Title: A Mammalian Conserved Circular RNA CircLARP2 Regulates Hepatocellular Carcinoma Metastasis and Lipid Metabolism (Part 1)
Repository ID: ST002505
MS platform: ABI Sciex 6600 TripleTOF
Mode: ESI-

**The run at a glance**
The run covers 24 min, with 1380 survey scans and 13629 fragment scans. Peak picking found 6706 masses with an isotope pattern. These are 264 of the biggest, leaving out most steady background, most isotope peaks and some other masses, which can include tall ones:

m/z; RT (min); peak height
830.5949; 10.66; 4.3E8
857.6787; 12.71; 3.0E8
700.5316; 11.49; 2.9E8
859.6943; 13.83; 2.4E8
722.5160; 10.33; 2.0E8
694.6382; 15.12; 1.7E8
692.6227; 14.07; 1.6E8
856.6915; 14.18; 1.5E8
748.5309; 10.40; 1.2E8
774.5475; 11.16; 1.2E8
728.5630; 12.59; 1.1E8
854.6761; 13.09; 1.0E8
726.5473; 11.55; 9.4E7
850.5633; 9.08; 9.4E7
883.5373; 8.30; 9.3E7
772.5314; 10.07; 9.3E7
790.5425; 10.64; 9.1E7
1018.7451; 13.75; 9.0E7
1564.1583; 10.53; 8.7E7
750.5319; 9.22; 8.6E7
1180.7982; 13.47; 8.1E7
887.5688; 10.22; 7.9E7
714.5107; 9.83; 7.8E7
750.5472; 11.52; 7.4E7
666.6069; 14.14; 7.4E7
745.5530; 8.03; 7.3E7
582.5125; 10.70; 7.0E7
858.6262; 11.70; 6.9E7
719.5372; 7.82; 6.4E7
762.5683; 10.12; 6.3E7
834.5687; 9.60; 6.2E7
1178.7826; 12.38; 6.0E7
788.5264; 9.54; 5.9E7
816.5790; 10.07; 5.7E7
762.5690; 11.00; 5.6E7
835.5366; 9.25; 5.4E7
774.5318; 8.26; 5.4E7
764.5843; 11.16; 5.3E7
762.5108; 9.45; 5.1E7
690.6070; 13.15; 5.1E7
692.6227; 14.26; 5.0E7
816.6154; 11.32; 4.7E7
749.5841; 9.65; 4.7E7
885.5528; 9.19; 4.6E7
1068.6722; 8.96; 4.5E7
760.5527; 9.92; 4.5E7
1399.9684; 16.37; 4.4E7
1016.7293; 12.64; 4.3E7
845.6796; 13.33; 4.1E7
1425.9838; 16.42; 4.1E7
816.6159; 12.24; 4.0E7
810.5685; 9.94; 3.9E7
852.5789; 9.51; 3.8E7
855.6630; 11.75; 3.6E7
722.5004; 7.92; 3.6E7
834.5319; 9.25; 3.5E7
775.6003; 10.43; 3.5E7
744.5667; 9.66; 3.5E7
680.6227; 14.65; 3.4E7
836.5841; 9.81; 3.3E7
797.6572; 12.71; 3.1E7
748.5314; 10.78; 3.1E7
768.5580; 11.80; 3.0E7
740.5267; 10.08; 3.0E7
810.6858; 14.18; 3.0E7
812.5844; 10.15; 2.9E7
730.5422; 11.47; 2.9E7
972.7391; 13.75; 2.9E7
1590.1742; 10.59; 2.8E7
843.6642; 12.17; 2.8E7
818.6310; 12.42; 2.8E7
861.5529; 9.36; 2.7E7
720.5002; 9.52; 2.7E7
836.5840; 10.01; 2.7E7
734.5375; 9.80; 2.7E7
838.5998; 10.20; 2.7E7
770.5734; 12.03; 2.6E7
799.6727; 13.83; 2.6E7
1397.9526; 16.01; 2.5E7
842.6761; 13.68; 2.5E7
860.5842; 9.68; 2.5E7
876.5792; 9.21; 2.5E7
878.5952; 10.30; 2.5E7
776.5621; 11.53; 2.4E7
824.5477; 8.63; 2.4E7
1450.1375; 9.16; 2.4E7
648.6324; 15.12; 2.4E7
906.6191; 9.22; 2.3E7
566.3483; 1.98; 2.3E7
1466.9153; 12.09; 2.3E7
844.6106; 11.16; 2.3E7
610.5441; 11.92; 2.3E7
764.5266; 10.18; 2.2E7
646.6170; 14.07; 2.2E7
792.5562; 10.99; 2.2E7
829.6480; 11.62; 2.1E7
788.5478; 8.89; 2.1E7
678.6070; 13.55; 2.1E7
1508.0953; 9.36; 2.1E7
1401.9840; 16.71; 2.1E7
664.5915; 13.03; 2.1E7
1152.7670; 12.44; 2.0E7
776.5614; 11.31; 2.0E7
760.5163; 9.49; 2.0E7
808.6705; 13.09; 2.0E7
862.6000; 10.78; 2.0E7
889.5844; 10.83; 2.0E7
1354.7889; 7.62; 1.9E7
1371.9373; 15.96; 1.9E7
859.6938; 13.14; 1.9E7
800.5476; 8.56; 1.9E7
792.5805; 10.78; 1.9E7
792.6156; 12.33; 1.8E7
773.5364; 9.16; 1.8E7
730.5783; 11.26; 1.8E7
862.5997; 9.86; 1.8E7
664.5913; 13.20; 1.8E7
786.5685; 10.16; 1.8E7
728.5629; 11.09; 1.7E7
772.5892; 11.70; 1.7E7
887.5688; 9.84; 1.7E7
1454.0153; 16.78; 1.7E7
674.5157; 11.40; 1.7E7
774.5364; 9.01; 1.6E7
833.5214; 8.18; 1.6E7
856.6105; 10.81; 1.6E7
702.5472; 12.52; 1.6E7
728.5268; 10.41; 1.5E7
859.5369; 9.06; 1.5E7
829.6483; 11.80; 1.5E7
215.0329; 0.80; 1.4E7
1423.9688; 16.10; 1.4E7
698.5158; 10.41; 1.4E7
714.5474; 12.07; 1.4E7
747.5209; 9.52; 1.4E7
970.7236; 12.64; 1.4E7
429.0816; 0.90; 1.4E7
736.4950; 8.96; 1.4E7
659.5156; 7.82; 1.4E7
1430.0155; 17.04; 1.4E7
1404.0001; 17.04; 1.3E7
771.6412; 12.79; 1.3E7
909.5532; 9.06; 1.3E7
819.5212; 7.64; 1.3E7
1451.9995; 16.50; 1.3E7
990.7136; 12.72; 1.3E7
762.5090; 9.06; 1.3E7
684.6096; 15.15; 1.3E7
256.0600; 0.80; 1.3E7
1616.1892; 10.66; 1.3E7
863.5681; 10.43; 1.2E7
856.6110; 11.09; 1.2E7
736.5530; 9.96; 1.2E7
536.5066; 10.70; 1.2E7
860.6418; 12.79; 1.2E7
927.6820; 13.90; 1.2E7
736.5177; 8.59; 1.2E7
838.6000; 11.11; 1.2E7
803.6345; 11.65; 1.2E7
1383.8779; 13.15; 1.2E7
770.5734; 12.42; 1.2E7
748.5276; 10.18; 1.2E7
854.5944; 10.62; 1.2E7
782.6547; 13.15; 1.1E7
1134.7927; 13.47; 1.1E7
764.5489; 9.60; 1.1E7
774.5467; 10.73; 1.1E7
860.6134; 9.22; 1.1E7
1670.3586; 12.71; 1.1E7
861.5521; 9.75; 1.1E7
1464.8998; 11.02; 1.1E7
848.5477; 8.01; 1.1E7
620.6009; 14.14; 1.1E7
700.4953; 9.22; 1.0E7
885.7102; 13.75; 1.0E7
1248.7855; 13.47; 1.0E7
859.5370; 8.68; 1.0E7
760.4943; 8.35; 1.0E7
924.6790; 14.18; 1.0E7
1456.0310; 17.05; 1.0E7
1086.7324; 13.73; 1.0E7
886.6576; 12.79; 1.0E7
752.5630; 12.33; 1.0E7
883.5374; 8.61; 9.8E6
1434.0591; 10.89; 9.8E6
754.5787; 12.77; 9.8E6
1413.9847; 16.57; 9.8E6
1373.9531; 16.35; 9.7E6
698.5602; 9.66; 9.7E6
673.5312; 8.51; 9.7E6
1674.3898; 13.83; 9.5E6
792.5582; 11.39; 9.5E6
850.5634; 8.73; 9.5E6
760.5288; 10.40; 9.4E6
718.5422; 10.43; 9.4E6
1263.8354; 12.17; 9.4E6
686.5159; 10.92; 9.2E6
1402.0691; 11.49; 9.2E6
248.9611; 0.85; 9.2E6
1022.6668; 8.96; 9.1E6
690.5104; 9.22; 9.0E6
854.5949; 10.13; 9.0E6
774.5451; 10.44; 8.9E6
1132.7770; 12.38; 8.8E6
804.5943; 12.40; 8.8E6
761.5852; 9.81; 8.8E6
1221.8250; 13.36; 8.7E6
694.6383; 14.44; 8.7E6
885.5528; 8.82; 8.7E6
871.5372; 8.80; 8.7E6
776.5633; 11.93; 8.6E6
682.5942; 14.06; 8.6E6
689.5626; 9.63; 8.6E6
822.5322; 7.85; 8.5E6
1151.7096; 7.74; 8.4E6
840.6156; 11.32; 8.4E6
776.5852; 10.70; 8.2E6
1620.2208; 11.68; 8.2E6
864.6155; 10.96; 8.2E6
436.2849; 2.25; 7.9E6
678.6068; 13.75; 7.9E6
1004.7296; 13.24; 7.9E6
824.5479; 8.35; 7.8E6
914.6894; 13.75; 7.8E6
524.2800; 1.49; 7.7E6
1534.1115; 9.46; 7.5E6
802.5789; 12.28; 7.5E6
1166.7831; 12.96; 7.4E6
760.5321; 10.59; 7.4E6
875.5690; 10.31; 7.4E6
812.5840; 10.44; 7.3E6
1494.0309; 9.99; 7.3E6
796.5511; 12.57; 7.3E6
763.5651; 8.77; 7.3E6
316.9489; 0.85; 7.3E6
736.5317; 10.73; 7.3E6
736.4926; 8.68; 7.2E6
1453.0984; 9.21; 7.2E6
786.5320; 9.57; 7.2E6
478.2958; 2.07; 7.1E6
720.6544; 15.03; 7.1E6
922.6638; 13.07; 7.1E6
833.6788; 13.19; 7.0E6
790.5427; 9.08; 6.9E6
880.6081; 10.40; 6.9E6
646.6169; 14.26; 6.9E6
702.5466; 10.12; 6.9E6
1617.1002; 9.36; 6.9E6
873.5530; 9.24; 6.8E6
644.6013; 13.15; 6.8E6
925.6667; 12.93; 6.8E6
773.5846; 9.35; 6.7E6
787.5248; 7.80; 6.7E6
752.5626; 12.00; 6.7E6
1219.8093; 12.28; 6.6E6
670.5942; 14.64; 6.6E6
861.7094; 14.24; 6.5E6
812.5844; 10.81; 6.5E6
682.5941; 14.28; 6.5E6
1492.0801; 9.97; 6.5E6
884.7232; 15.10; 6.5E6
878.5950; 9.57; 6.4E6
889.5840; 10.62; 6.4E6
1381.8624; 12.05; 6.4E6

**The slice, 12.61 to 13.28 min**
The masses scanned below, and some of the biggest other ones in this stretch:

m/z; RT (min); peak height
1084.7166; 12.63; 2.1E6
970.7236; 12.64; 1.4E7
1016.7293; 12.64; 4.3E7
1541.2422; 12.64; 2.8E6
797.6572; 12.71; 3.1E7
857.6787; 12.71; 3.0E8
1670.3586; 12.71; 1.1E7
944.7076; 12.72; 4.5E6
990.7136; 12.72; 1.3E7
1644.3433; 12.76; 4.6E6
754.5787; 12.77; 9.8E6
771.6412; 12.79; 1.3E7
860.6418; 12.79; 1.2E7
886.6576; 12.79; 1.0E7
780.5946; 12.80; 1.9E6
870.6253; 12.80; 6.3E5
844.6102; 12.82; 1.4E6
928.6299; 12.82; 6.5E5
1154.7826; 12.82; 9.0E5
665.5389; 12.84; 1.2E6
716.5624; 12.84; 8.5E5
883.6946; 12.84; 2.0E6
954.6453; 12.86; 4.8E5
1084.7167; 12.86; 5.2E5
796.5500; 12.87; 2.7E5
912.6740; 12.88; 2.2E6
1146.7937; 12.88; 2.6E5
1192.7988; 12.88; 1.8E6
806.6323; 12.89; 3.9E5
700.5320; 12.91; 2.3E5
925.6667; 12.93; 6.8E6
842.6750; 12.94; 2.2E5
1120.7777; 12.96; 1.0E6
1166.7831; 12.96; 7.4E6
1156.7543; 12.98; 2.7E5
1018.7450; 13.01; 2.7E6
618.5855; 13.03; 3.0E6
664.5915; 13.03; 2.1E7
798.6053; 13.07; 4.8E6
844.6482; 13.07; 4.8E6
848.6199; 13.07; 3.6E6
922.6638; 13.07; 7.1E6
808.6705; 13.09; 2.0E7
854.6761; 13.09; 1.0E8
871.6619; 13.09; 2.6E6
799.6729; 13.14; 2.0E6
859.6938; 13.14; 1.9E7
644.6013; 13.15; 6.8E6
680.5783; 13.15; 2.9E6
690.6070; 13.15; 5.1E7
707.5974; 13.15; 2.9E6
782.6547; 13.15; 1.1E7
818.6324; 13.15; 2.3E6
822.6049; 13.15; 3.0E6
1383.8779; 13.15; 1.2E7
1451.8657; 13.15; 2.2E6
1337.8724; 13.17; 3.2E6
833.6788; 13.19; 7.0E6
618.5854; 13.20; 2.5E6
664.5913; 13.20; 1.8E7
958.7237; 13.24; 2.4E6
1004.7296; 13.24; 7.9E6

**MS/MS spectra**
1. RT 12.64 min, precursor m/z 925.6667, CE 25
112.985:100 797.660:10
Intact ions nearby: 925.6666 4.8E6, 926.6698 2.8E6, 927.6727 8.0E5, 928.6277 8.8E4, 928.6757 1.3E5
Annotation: Best ion formula, uncertain: C49H95N2NaO10P-. Another ion of the same compound would help confirm this.

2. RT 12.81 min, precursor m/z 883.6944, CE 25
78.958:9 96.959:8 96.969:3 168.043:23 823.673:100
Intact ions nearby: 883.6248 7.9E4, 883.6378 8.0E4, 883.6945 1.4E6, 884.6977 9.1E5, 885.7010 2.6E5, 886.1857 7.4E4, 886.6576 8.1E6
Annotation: Lipid: SM 44:3;O2 (C49H95N2O6P, [M+HCOO]-). Sum composition; the individual chains are not resolved.

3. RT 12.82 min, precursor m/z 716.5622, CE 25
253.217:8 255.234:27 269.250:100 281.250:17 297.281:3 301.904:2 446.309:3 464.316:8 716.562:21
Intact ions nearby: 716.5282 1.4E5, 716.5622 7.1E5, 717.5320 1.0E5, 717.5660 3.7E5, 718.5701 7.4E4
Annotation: Assigned ions: 464.316 C23H47NO6P-, 281.250 C18H33O2-, 269.250 C17H33O2-, 255.234 C16H31O2-, 253.217 C16H29O2-. Composition C40H79NO7P-; not identified further. Confidence 0.99.

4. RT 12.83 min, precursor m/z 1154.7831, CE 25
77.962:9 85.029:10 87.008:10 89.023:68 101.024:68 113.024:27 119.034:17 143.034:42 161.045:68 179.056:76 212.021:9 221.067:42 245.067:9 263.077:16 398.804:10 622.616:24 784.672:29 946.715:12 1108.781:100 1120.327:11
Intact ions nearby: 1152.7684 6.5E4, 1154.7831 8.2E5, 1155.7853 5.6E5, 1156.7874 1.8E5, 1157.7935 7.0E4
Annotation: Composition C59H112NO20-; not identified further.

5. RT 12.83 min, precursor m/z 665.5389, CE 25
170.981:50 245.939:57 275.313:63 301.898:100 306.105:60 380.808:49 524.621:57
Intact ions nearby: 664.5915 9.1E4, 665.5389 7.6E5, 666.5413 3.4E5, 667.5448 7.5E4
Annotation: Best ion formula, uncertain: C40H73O7-. Some main peaks are unassigned, so the spectrum may be mixed.

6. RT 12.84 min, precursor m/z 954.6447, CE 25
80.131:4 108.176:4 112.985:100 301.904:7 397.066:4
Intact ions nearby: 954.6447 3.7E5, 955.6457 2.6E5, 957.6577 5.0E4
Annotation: Best ion formula, uncertain: C50H94NNaO12P-. Another ion of the same compound would help confirm this.

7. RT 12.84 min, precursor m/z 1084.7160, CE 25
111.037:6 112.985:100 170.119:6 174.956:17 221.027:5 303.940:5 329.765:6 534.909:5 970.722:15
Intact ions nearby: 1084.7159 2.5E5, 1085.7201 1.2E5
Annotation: Best ion formula, uncertain: C56H103NNaO17-. Another ion of the same compound would help confirm this.

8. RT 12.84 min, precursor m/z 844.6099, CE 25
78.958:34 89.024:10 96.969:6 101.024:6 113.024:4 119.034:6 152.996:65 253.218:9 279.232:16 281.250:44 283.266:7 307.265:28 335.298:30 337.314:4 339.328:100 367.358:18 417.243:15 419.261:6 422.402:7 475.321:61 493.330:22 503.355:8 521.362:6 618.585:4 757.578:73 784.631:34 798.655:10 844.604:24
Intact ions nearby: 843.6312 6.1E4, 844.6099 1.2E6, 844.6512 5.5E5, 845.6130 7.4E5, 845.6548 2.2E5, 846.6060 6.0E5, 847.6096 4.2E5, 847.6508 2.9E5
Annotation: PS 18:1_22:0, C46H88NO10P, [M-H]-; phosphatidylserine by its class-specific fragments.

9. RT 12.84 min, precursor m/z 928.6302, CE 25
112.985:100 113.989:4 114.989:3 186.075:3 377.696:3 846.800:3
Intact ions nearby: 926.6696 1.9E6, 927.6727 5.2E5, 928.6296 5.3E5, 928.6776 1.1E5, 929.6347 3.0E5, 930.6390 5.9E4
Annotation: Best ion formula, uncertain: C48H92NNaO12P-. Another ion of the same compound would help confirm this.

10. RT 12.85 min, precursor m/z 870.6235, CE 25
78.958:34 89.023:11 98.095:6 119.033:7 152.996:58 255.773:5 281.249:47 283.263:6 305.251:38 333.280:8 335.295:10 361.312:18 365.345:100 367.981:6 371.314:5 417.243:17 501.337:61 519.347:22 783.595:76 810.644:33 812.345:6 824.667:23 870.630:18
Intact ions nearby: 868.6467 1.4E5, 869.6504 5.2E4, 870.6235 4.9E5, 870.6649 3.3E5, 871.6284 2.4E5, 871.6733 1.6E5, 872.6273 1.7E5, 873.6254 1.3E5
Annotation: Fragment formulas: 783.595 C45H84O8P-, 501.337 C27H50O6P-, 365.345 C24H45O2-, 152.996 C3H6O5P-. Fragments are those of a phosphatidylserine. Mass fits PS 18:1_24:1, C48H90NO10P, as [M-H]-.

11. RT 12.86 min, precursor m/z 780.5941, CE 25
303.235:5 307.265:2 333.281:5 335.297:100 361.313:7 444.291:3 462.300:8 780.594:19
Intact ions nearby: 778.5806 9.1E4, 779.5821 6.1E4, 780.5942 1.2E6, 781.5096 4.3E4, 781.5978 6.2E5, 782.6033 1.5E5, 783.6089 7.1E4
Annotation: Assigned product ions: 462.300 C23H45NO6P-, 361.313 C24H41O2-, 335.297 C22H39O2-. C45H83NO7P-; most likely C45H84NO7P as [M-H]-. No structure assigned. Confidence 0.94.

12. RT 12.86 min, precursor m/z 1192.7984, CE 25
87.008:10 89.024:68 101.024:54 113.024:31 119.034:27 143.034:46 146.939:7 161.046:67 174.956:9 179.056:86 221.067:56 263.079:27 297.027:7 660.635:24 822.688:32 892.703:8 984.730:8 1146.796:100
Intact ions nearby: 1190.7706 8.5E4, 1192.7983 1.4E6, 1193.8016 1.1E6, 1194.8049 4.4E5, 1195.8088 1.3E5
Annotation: Composition C62H114NO20-; not identified further. Confidence 0.92. Class: Sphingolipids.

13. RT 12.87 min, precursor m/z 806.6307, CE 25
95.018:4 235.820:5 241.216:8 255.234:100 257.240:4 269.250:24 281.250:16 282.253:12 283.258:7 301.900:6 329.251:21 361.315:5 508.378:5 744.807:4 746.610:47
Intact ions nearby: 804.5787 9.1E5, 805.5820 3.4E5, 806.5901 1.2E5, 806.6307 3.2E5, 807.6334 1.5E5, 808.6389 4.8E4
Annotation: Mass differences fit C2H4O2 to 746.610. A weak lead: PC O-35:0, C43H88NO7P, [M+HCOO]-. This scan alone may not settle the call. Confidence 0.54.

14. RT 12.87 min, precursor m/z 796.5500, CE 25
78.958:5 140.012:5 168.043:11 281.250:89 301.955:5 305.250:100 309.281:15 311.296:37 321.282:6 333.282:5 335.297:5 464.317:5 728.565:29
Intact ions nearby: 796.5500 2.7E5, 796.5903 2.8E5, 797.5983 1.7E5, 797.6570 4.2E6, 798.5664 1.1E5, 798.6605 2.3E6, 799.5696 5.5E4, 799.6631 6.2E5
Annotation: Best ion formula, uncertain: C42H80NNaO9P-. Another ion of the same compound would help confirm this. Confidence 0.75. The spectrum may be mixed.

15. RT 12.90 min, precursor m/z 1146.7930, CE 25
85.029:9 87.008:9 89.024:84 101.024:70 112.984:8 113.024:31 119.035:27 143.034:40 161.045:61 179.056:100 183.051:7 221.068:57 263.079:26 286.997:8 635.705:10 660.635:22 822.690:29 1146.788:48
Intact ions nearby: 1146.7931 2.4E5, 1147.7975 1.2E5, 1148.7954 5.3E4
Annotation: Appears at about the same time as scan 12, whose fragments include this mass, so it may be a piece broken off in the ion source. Going by this scan only: [M-H]- of C61H113NO18; a weak lead is CCCCCCCCCC=CCCCCCCCC(=O)NC(COC1OC(CO)C(OC2OC(CO)C(OC3OC(CO)C(O)C(O)C3O)C(O)C2O)C(O)C1O)C(O)C=CCCCCCCCCCCCCCCCCCCC or something close to it. Another ion of the same compound would help confirm this. Confidence 0.51.

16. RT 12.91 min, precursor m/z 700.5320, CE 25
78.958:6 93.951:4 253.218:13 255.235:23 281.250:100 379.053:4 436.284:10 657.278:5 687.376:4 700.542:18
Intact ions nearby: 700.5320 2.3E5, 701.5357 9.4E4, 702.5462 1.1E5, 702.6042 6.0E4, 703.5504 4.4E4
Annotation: C39H75NO7P-; most likely C39H76NO7P as [M-H]-. No structure assigned. Confidence 0.98. Class: Glycerophospholipids.

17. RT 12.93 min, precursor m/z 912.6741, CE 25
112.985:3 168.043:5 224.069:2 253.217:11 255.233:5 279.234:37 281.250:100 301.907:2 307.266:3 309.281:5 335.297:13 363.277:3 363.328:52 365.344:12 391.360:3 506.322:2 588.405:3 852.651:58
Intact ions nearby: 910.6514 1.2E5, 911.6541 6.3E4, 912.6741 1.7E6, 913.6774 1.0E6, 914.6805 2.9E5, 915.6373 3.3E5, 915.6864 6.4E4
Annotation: Assigned product ions: 852.651 C49H91NO8P-, 363.328 C24H43O2-, 281.250 C18H33O2-, 279.234 C18H31O2-. [M+HCOO]- of PC 18:1_24:2, C50H94NO8P (rule-based lipid annotation).

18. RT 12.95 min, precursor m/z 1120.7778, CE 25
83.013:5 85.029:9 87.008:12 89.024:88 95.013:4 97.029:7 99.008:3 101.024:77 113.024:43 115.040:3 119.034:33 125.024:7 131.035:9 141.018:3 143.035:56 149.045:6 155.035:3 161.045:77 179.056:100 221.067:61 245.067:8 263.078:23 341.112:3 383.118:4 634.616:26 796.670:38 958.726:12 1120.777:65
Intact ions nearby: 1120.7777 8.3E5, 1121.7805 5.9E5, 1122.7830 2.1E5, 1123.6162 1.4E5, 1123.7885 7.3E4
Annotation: Mass differences fit C6H10O5 to 958.726, C12H20O10 to 796.670. [M-H]- of C59H111NO18; a weak lead is CCCCCCCCCCCCCCC=CC(O)C(COC1OC(COC2OC(CO)C(OC3OC(CO)C(O)C(O)C3O)C(O)C2O)C(O)C(O)C1O)NC(=O)CCCCCCCCCCCCCCCCCCCCC or something close to it. Confidence 0.53.
Structure candidates for C59H111NO18 [M-H]-, most likely first: CCCCCCCCCCCCCCC=CC(O)C(COC1OC(COC2OC(CO)C(OC3OC(CO)C(O)C(O)C3O)C(O)C2O)C(O)C(O)C1O)NC(=O)CCCCCCCCCCCCCCCCCCCCC, p=10%; CCCCCCCCCCCCCC=CC(O)C(COC1OC(CO)C(OC2OC(CO)C(OC3OC(CO)C(O)C(O)C3O)C(O)C2O)C(O)C1O)NC(=O)CCCCCCCCCCCCCCCCCCCCCC, p=8%; CCCCCCCCCCCCCCCCCCCCCC(=O)NC(COC1OC(COC2OC(COC3OC(CO)C(O)C(O)C3O)C(O)C(O)C2O)C(O)C(O)C1O)C(O)C=CCCCCCCCCCCCC(C)C, p=7%; CCCCCCCCCCCCCC=CC(O)C(COC1OC(COC2OC(COC3OC(CO)C(O)C(O)C3O)C(O)C(O)C2O)C(O)C(O)C1O)NC(=O)CCCCCCCCCCCCCCCCCCCCCC (in silico), p=4%; not listed, p=71%

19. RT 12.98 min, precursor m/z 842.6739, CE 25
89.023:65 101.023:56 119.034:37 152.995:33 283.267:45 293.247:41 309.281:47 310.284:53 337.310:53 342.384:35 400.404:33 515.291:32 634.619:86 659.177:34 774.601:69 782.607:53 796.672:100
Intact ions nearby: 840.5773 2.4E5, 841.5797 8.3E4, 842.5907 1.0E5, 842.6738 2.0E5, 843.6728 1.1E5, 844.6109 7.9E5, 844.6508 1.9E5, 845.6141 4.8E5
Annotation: Best ion formula, uncertain: C48H92NO10-.

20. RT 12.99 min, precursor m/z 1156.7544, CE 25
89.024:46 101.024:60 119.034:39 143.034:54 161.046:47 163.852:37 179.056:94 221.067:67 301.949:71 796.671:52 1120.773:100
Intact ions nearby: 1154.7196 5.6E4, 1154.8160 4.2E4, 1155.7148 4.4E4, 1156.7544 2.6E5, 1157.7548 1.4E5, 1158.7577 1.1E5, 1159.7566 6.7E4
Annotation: Elutes with scan 18, and the two masses fit one molecule, C59H111NO18, as [M-H]- there and [M+Cl]- here. [M+Cl]- of C59H111NO18; a weak lead is CCCCCCCCCCCCCCC=CC(O)C(COC1OC(COC2OC(CO)C(OC3OC(CO)C(O)C(O)C3O)C(O)C2O)C(O)C(O)C1O)NC(=O)CCCCCCCCCCCCCCCCCCCCC or something close to it. Another ion of the same compound would help confirm this. Confidence 0.52.

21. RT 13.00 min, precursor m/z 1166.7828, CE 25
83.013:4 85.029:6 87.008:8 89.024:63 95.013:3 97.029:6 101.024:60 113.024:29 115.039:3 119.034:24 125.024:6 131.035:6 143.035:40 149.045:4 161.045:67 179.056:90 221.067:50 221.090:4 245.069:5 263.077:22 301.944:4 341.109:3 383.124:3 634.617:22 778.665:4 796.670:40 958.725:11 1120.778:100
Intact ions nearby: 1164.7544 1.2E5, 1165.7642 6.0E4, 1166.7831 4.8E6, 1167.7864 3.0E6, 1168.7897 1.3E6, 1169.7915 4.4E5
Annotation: Elutes with scan 18, and together they fit one molecule, C59H111NO18, as [M-H]- there and [M+HCOO]- here. The ion is then C60H112NO20-.

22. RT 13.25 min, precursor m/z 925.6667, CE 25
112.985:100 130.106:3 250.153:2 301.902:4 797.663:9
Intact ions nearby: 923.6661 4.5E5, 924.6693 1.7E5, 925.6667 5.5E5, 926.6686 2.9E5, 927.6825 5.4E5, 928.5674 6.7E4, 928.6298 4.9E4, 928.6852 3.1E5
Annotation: Likely the lipid SM 42:2;O2 (C47H93N2O6P, [M+CF3COO]-). Another ion of the same compound would help confirm this. Confidence 0.82.

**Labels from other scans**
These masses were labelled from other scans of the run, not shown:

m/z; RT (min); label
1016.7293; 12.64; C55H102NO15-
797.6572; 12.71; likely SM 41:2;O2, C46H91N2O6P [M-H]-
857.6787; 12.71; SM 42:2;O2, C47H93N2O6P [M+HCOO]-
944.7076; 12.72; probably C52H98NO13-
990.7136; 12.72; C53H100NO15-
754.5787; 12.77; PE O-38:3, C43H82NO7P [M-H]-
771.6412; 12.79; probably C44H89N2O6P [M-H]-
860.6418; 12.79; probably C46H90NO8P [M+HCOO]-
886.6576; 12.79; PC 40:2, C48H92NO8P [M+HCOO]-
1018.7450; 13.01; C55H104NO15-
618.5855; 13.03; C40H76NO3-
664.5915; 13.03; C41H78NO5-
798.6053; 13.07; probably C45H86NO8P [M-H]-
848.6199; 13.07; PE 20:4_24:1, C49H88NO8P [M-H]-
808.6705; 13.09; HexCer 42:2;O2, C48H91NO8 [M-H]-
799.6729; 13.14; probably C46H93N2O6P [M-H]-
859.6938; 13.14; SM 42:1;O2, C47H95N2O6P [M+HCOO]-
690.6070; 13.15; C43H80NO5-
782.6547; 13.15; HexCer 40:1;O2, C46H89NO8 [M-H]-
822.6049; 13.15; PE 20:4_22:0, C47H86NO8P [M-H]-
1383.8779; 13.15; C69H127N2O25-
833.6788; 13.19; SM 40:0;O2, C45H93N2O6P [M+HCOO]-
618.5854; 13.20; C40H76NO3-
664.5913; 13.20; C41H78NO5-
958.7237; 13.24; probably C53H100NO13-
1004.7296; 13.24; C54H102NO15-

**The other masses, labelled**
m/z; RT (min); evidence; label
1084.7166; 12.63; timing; probably [M+HCOO+HCOONa]- of the molecule that gives 1016.7293 (C54H101NO13)
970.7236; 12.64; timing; probably [M-H]- of the molecule that gives 1016.7293 (C54H101NO13)
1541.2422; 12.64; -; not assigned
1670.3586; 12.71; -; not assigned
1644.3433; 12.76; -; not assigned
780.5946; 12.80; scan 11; probably C45H84NO7P [M-H]-
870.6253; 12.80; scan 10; PS 18:1_24:1, C48H90NO10P [M-H]-
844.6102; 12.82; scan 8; PS 18:1_22:0, C46H88NO10P [M-H]-
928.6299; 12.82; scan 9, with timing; probably [M+HCOO+HCOONa]- of the molecule that gives 860.6418 (C46H90NO8P)
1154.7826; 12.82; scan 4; probably C59H112NO20-
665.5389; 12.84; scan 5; tentatively C40H73O7- (the spectrum may be mixed)
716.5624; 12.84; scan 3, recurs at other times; C40H79NO7P- (perhaps background, or a peak's tail)
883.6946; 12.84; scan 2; SM 44:3;O2, C49H95N2O6P [M+HCOO]-
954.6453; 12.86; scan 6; tentatively C50H94NNaO12P-
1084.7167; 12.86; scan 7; tentatively C56H103NNaO17-
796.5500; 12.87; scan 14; tentatively C42H80NNaO9P- (the spectrum may be mixed)
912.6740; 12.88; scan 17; PC 18:1_24:2, C50H94NO8P [M+HCOO]-
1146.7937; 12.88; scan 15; tentatively CCCCCCCCCC=CCCCCCCCC(=O)NC(COC1OC(CO)C(OC2OC(CO)C(OC3OC(CO)C(O)C(O)C3O)C(O)C2O)C(O)C1O)C(O)C=CCCCCCCCCCCCCCCCCCCC or an isomer, C61H113NO18 [M-H]-
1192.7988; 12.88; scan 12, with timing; probably [M+HCOO]- of the molecule that gives 1146.7937 (C61H113NO18)
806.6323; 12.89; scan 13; tentatively PC O-35:0, C43H88NO7P [M+HCOO]-
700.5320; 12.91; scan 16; probably C39H76NO7P [M-H]-
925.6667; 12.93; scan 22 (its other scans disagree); likely SM 42:2;O2, C47H93N2O6P [M+CF3COO]-
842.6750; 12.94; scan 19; tentatively C48H92NO10-
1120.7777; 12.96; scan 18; tentatively CCCCCCCCCCCCCCC=CC(O)C(COC1OC(COC2OC(CO)C(OC3OC(CO)C(O)C(O)C3O)C(O)C2O)C(O)C(O)C1O)NC(=O)CCCCCCCCCCCCCCCCCCCCC or an isomer, C59H111NO18 [M-H]-
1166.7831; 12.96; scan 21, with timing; probably [M+HCOO]- of the molecule that gives 1120.7777 (C59H111NO18)
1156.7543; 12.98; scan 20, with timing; probably [M+Cl]- of the molecule that gives 1120.7777 (C59H111NO18)
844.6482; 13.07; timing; probably [M+Cl]- of the molecule that gives 808.6705 (HexCer 42:2;O2)
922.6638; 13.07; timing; probably [M+CF3COO]- of the molecule that gives 808.6705 (HexCer 42:2;O2)
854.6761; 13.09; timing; probably [M+HCOO]- of the molecule that gives 808.6705 (HexCer 42:2;O2)
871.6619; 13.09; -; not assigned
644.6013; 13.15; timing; probably [M-H]- of the molecule that gives 690.6070 (C42H79NO3)
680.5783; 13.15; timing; probably [M+Cl]- of the molecule that gives 690.6070 (C42H79NO3)
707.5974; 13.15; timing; probably [M+NO3]- of the molecule that gives 690.6070 (C42H79NO3)
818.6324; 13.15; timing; probably [M+Cl]- of the molecule that gives 782.6547 (HexCer 40:1;O2)
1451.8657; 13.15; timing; probably [M+HCOO+HCOONa]- of the molecule that gives 1383.8779 (C68H126N2O23)
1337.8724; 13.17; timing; probably [M-H]- of the molecule that gives 1383.8779 (C68H126N2O23)

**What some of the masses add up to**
- At 12.64 min, 3 masses probably come from one molecule, C54H101NO13: 1016.7293 [M+HCOO]-, 970.7236 [M-H]- and 1084.7166 [M+HCOO+HCOONa]-.
- At 12.79 min, 2 masses probably come from one molecule, C46H90NO8P: 860.6418 [M+HCOO]- and 928.6299 [M+HCOO+HCOONa]-.
- At 12.88 min, 2 masses probably come from one molecule, tentatively CCCCCCCCCC=CCCCCCCCC(=O)NC(COC1OC(CO)C(OC2OC(CO)C(OC3OC(CO)C(O)C(O)C3O)C(O)C2O)C(O)C1O)C(O)C=CCCCCCCCCCCCCCCCCCCC or an isomer (C61H113NO18): 1146.7937 [M-H]- and 1192.7988 [M+HCOO]-.
- At 12.96 min, 3 masses probably come from one molecule, tentatively CCCCCCCCCCCCCCC=CC(O)C(COC1OC(COC2OC(CO)C(OC3OC(CO)C(O)C(O)C3O)C(O)C2O)C(O)C(O)C1O)NC(=O)CCCCCCCCCCCCCCCCCCCCC or an isomer (C59H111NO18): 1120.7777 [M-H]-, 1166.7831 [M+HCOO]- and 1156.7543 [M+Cl]-.
- At 13.09 min, 4 masses probably come from one molecule, HexCer 42:2;O2 (C48H91NO8): 808.6705 [M-H]-, 854.6761 [M+HCOO]-, 844.6482 [M+Cl]- and 922.6638 [M+CF3COO]-.
- At 13.15 min, 2 masses probably come from one molecule, HexCer 40:1;O2 (C46H89NO8): 782.6547 [M-H]- and 818.6324 [M+Cl]-.
- At 13.15 min, 4 masses probably come from one molecule, C42H79NO3: 690.6070 [M+HCOO]-, 644.6013 [M-H]-, 680.5783 [M+Cl]- and 707.5974 [M+NO3]-.
- At 13.15 min, 3 masses probably come from one molecule, C68H126N2O23: 1383.8779 [M+HCOO]-, 1337.8724 [M-H]- and 1451.8657 [M+HCOO+HCOONa]-.